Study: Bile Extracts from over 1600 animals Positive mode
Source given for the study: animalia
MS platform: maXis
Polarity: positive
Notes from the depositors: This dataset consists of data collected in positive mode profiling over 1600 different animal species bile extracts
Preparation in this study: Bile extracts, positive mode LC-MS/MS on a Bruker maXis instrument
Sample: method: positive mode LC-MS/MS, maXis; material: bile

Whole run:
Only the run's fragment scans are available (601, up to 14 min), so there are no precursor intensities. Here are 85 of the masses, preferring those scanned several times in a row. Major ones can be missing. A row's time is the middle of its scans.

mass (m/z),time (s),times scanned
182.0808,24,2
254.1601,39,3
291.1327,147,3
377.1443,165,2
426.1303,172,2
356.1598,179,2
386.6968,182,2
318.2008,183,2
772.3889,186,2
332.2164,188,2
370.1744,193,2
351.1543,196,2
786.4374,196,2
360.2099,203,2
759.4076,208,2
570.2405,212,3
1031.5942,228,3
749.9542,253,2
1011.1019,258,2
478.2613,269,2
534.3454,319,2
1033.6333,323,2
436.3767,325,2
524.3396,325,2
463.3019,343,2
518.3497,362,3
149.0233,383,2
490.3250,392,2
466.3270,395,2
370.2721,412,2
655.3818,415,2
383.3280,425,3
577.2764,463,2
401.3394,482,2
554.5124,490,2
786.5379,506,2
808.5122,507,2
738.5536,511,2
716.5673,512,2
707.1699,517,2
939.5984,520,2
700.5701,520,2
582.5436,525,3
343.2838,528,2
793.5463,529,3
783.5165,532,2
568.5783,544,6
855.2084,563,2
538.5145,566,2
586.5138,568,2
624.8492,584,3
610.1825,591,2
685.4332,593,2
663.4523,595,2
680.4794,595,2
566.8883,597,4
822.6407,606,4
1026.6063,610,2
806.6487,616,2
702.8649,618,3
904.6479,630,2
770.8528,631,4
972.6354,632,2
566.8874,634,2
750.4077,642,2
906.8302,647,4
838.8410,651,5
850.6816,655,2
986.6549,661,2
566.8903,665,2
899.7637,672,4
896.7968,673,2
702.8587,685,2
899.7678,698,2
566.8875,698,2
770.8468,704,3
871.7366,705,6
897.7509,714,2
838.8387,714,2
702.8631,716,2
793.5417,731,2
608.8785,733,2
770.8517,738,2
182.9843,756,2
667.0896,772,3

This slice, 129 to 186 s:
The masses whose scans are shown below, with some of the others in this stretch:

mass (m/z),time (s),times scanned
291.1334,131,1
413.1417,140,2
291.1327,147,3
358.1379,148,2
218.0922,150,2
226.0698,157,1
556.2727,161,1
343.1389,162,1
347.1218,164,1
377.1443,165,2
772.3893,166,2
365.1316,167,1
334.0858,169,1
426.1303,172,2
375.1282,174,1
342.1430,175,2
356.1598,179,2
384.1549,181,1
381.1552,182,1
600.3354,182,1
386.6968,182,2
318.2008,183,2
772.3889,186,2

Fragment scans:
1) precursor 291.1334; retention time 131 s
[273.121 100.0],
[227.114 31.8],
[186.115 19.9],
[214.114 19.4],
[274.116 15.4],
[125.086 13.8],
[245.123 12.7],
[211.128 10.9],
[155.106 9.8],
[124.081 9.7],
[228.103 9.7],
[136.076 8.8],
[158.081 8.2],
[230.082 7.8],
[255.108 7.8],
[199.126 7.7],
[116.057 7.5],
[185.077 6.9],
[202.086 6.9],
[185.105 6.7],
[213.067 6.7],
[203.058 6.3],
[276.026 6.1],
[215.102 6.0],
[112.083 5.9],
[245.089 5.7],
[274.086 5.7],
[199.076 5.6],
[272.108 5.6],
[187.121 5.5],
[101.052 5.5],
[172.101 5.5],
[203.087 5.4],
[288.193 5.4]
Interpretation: Likely formula C15H18N2O4 ([M+H]+, ion C15H19N2O4+).
Peak formulas, by exact mass:
136.076 = C8H10NO+
155.106 = C9H15O2+
158.081 = C7H12NO3+
199.076 = C13H11O2+ (C2H8N2O2 lost)
202.086 = C12H12NO2+ (C3H7NO2 lost)
215.102 = C9H15N2O4+ (C6H4 lost)
228.103 = C14H14NO2+ (CH5NO2 lost)
230.082 = C13H12NO3+ (C2H7NO lost)
273.121 = C15H17N2O3+ (H2O lost)

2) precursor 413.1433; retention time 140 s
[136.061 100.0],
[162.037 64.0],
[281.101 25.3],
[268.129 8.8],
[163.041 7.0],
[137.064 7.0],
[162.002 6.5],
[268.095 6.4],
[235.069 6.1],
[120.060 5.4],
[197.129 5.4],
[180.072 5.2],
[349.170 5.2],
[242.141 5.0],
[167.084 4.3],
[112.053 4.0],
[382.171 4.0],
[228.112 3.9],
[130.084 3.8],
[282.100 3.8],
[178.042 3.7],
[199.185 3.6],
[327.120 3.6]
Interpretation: Reads as metal adduct ion.

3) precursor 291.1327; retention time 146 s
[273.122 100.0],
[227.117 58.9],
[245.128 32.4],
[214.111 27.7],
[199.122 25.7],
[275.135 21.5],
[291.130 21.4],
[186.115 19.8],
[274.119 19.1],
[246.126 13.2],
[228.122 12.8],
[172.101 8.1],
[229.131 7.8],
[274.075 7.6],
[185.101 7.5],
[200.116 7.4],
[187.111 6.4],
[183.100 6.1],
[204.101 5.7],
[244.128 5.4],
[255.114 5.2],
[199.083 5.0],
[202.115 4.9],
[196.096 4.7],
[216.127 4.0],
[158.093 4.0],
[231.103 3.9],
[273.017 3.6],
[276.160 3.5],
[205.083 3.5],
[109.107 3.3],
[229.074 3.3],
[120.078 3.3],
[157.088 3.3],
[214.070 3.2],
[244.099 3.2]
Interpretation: Likely formula C15H18N2O4 ([M+H]+, ion C15H19N2O4+). This scan alone may not settle the call.
Peak formulas, by exact mass:
183.100 = C10H15O3+
187.111 = C13H15O+
196.096 = C10H14NO3+ (C5H5NO lost)
199.122 = C13H15N2+ (C2H4O4 lost)
204.101 = C12H14NO2+ (C3H5NO2 lost)
227.117 = C14H15N2O+ (CH2O2 + H2O lost)
229.131 = C14H17N2O+ (CH2O3 lost)
245.128 = C14H17N2O2+ (CH2O2 lost)
255.114 = C15H15N2O2+ (2 H2O lost)
273.122 = C15H17N2O3+ (H2O lost)
291.130 = C15H19N2O4+ (precursor)
Structure candidates for C15H18N2O4 [M+H]+, most likely first:
Cc1[nH]c(C(=O)O)c(C)c1Cc1c(C)[nH]c(C(=O)O)c1C: 22%
Cc1c(Cc2[nH]c(C(=O)O)c(C)c2C)[nH]c(C(=O)O)c1C: 5%
COc1ccc2nc(CC(C)(C)CC(=O)O)c[n+]([O-])c2c1: 3%
other: 70%

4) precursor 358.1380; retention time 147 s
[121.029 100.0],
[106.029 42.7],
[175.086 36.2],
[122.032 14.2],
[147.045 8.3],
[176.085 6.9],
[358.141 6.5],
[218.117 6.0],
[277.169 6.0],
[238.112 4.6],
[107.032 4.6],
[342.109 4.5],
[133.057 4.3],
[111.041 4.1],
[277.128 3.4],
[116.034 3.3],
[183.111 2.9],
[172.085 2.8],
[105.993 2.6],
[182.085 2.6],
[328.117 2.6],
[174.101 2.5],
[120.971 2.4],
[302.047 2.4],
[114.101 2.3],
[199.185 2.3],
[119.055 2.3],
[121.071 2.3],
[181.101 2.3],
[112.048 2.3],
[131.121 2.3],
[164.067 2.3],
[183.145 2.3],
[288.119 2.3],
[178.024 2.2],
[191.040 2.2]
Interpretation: Likely formula C18H19N3O5 ([M+H]+, ion C18H20N3O5+).
Peak formulas, by exact mass:
106.029 = C6H4NO+
121.029 = C7H5O2+
147.045 = C9H7O2+
175.086 = C10H11N2O+
218.117 = C13H16NO2+
342.109 = C17H16N3O5+ (CH4 lost)
358.141 = C18H20N3O5+ (precursor)

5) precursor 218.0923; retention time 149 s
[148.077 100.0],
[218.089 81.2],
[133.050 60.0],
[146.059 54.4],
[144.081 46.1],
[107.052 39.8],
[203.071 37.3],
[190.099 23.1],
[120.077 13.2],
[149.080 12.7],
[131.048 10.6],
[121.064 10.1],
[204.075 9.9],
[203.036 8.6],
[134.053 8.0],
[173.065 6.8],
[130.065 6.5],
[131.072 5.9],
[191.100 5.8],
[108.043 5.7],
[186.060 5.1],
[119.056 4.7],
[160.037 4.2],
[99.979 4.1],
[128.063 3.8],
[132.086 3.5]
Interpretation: Small ions: 144.081 C10H10N+, 130.065 C9H8N+. Formula: undetermined. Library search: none.

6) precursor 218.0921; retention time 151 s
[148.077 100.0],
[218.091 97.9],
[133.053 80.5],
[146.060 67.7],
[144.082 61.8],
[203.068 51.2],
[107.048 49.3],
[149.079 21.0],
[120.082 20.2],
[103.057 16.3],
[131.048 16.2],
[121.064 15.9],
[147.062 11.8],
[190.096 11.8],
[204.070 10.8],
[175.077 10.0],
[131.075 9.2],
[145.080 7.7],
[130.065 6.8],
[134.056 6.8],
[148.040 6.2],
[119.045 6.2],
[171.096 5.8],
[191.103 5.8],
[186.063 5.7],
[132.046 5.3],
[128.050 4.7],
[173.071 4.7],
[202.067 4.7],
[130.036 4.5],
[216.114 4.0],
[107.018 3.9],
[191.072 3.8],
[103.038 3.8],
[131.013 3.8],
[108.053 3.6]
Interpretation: Likely formula C11H11N3O2 ([M+H]+, ion C11H12N3O2+). Likely class: Carboxylic acids and derivatives.
Peak formulas, by exact mass:
121.064 = C8H9O+ (C3H3N3O lost)
128.050 = C9H6N+ (C2H6N2O2 lost)
130.065 = C9H8N+ (C2H4N2O2 lost)
131.048 = C9H7O+ (C2H5N3O lost)
144.082 = C10H10N+ (CH2N2O2 lost)
146.060 = C9H8NO+ (C2H4N2O lost)
148.040 = C8H6NO2+ (C3H6N2 lost)
173.071 = C10H9N2O+ (CH3NO lost)
190.096 = C10H12N3O+ (CO lost)
218.091 = C11H12N3O2+ (precursor)
Structure candidates for C11H11N3O2 [M+H]+, most likely first:
CN1C(=N)NC(=O)C1=Cc1ccc(O)cc1: 38%
other: 62%

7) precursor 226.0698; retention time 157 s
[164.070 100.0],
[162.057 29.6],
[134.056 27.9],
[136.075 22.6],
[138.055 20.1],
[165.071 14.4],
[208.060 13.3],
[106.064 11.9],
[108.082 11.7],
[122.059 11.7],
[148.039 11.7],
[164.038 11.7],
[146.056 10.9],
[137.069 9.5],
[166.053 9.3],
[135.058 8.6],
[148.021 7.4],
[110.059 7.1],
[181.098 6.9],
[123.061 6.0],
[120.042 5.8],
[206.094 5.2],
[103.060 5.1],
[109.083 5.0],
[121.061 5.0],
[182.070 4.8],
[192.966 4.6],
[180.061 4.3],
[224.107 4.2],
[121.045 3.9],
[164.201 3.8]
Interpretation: Tentative composition C10H12NO5+.
Peak formulas, by exact mass:
106.064 = C7H8N+
110.059 = C6H8NO+
122.059 = C7H8NO+
136.075 = C8H10NO+ (C2H2O4 lost)
138.055 = C7H8NO2+ (C3H4O3 lost)
148.039 = C8H6NO2+ (C2H6O3 lost)
164.070 = C9H10NO2+ (CH2O3 lost)
208.060 = C10H10NO4+ (H2O lost)

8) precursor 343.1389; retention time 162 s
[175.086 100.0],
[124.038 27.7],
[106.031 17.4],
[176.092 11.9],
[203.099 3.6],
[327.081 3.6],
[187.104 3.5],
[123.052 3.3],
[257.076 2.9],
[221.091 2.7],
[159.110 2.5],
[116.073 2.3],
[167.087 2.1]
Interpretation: [M+H]+ of C17H18N4O4; a weak lead is 2,5-bis(pyridine-3-carbonylamino)pentanoic acid, O=C(NCCCC(NC(=O)c1cccnc1)C(=O)O)c1cccnc1 or something close to it.
Peak formulas, by exact mass:
175.086 = C10H11N2O+
Structure candidates for C17H18N4O4 [M+H]+, most likely first:
2,5-bis(pyridine-3-carbonylamino)pentanoic acid, O=C(NCCCC(NC(=O)c1cccnc1)C(=O)O)c1cccnc1: 42%
other: 58%

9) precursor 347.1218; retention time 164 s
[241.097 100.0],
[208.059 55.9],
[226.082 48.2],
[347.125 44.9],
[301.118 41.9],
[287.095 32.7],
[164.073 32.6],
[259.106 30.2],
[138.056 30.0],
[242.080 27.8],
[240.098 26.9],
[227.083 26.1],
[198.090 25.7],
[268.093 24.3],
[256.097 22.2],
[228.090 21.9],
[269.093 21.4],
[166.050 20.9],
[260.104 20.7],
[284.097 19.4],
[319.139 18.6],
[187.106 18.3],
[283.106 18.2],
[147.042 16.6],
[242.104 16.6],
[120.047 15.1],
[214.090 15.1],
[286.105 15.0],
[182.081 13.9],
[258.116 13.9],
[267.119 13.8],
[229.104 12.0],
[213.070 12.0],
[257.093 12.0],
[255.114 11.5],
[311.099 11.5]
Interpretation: Likely formula C17H18N2O6 ([M+H]+, ion C17H19N2O6+).
Peak formulas, by exact mass:
147.042 = C9H7O2+
166.050 = C8H8NO3+
182.081 = C9H12NO3+
198.090 = C13H12NO+
208.059 = C10H10NO4+
241.097 = C14H13N2O2+
242.080 = C14H12NO3+
255.114 = C15H15N2O2+ (C2H4O4 lost)
256.097 = C15H14NO3+ (C2H5NO3 lost)
257.093 = C14H13N2O3+ (C3H6O3 lost)
259.106 = C14H15N2O3+ (C3H4O3 lost)
269.093 = C15H13N2O3+ (C2H6O3 lost)
283.106 = C16H15N2O3+ (CH2O2 + H2O lost)
286.105 = C16H16NO4+ (CH3NO2 lost)
301.118 = C16H17N2O4+ (CH2O2 lost)
311.099 = C17H15N2O4+ (2 H2O lost)
347.125 = C17H19N2O6+ (precursor)

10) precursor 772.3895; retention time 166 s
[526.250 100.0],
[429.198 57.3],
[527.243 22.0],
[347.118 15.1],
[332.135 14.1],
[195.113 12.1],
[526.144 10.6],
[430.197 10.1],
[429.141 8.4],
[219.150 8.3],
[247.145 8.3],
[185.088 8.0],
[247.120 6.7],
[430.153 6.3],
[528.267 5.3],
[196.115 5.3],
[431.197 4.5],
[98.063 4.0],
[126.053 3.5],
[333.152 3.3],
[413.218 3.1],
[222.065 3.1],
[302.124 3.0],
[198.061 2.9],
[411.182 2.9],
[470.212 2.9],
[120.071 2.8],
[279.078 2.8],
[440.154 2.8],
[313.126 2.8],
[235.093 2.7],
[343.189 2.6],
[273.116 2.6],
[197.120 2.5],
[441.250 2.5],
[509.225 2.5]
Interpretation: Tentative composition C34H55N9NaO10+. This ion alone may not settle the call.
Peak formulas, by exact mass:
219.150 = C13H19N2O+
526.144 = C23H25N3NaO10+

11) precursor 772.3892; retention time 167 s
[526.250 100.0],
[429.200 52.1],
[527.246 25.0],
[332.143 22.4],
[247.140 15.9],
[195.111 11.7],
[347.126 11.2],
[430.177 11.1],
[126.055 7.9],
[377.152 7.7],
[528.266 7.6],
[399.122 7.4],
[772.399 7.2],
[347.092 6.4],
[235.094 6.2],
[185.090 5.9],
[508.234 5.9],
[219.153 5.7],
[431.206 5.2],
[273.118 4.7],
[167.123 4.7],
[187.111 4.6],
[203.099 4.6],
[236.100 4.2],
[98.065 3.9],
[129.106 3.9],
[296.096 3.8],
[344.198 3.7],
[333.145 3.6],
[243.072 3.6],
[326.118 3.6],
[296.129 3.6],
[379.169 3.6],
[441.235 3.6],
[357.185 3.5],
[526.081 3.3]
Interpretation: Tentative composition C34H55N9NaO10+. This ion alone may not settle the call.
Peak formulas, by exact mass:
126.055 = C6H8NO2+
187.111 = C13H15O+
772.399 = C34H55N9NaO10+ (precursor)

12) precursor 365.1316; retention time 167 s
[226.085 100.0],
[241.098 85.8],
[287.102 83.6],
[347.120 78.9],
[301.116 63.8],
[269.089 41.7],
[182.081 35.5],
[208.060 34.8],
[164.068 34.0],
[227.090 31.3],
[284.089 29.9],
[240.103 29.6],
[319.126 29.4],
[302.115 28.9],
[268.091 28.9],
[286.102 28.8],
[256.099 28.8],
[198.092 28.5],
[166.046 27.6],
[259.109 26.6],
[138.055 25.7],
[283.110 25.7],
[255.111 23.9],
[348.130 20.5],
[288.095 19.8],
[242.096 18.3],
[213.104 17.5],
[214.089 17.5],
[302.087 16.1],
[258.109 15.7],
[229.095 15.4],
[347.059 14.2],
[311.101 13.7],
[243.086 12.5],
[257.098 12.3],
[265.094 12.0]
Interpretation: Probably not a sample metabolite as such: calcium adduct ion, CaC17H27NO3S+.

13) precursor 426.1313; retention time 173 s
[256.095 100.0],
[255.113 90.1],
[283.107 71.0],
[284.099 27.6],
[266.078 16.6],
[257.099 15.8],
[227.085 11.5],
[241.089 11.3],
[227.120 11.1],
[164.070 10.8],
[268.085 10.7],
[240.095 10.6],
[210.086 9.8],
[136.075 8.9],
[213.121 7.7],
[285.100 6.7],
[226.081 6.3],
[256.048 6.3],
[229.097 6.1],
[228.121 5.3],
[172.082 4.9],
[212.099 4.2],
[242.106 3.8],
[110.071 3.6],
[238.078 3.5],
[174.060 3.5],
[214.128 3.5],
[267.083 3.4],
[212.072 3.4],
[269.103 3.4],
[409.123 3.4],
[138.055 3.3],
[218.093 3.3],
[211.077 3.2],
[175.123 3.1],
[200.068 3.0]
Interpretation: Ranked ion formulas (unconfirmed): C18H24N3O7S+ 0.19. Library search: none.

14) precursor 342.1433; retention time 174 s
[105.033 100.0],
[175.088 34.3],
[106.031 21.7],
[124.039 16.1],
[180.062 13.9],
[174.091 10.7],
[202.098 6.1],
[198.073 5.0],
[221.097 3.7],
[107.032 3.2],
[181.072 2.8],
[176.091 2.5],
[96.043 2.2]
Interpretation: Likely formula C18H19N3O4 ([M+H]+, ion C18H20N3O4+).
Peak formulas, by exact mass:
105.033 = C7H5O+
124.039 = C6H6NO2+
174.091 = C11H12NO+
202.098 = C11H12N3O+
Structure candidates for C18H19N3O4 [M+H]+, most likely first:
O=C(NCCCC(NC(=O)c1cccnc1)C(=O)O)c1ccccc1 (in silico): 14%
O=C(NCCCC(NC(=O)c1ccccc1)C(=O)O)c1cccnc1 (in silico): 11%
other: 75%

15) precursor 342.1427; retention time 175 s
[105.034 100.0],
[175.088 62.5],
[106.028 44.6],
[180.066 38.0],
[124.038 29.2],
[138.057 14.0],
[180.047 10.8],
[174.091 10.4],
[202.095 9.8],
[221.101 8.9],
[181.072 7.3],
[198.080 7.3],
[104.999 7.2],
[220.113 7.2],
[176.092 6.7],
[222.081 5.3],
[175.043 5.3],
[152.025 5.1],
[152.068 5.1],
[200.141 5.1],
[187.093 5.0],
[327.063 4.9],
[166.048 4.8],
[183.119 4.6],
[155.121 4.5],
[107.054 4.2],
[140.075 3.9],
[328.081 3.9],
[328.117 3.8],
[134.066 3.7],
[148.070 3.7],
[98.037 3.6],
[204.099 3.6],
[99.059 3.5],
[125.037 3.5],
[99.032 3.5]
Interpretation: Likely formula C18H19N3O4 ([M+H]+, ion C18H20N3O4+). This scan alone may not settle the call.
Peak formulas, by exact mass:
105.034 = C7H5O+
106.028 = C6H4NO+
124.038 = C6H6NO2+
174.091 = C11H12NO+
175.088 = C10H11N2O+
180.066 = C9H10NO3+
200.141 = C14H18N+
220.113 = C16H14N+
Structure candidates for C18H19N3O4 [M+H]+, most likely first:
O=C(NCCCC(NC(=O)c1cccnc1)C(=O)O)c1ccccc1 (in silico): 12%
O=C(NCCCC(NC(=O)c1ccccc1)C(=O)O)c1cccnc1 (in silico): 10%
other: 78%

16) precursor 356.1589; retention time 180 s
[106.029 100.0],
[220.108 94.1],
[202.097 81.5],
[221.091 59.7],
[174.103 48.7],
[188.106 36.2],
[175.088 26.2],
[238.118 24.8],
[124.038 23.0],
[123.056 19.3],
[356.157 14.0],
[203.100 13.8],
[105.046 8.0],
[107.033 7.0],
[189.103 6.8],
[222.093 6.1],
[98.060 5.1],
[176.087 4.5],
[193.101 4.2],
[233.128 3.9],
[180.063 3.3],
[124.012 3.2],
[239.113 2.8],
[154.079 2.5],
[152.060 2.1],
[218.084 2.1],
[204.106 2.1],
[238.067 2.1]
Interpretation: Likely formula C19H21N3O4 ([M+H]+, ion C19H22N3O4+).
Peak formulas, by exact mass:
98.060 = C5H8NO+
105.046 = C6H5N2+
106.029 = C6H4NO+
123.056 = C6H7N2O+
124.038 = C6H6NO2+
188.106 = C12H14NO+
189.103 = C11H13N2O+
193.101 = C15H13+
202.097 = C11H12N3O+
220.108 = C11H14N3O2+
221.091 = C11H13N2O3+
238.118 = C11H16N3O3+
356.157 = C19H22N3O4+ (precursor)

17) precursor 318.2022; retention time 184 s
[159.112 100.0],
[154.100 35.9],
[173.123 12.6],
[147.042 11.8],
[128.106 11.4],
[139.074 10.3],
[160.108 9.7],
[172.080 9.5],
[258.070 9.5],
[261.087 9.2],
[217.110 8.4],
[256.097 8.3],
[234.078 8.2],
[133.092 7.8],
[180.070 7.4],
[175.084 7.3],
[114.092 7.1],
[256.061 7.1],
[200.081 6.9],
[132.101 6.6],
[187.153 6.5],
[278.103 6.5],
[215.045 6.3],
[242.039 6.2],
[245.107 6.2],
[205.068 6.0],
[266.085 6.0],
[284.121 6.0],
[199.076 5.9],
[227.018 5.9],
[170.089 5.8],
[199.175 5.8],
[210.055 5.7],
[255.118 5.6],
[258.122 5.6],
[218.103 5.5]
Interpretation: Small ions: 114.092 C6H12NO+. Ranked ion formulas (unconfirmed): C14H28N3O5+ 0.13. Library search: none.

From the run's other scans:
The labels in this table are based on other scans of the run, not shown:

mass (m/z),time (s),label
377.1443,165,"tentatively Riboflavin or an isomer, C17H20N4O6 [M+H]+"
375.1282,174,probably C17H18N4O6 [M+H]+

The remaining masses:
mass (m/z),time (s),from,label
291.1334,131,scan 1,probably C15H18N2O4 [M+H]+
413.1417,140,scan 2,probably a metal adduct ion
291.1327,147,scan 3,probably C15H18N2O4 [M+H]+
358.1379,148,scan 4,probably C18H19N3O5 [M+H]+
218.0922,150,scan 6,probably C11H11N3O2 [M+H]+
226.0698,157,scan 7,tentatively C10H12NO5+
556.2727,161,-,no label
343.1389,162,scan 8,"tentatively 2,5-bis(pyridine-3-carbonylamino)pentanoic acid or an isomer, C17H18N4O4 [M+H]+"
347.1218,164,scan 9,probably C17H18N2O6 [M+H]+
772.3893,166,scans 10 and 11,tentatively C34H55N9NaO10+
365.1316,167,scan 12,probably a calcium adduct ion
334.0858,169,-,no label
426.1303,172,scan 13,no label
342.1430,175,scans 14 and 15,probably C18H19N3O4 [M+H]+
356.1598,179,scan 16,probably C19H21N3O4 [M+H]+
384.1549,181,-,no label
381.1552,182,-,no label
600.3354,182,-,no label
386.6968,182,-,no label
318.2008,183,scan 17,no label
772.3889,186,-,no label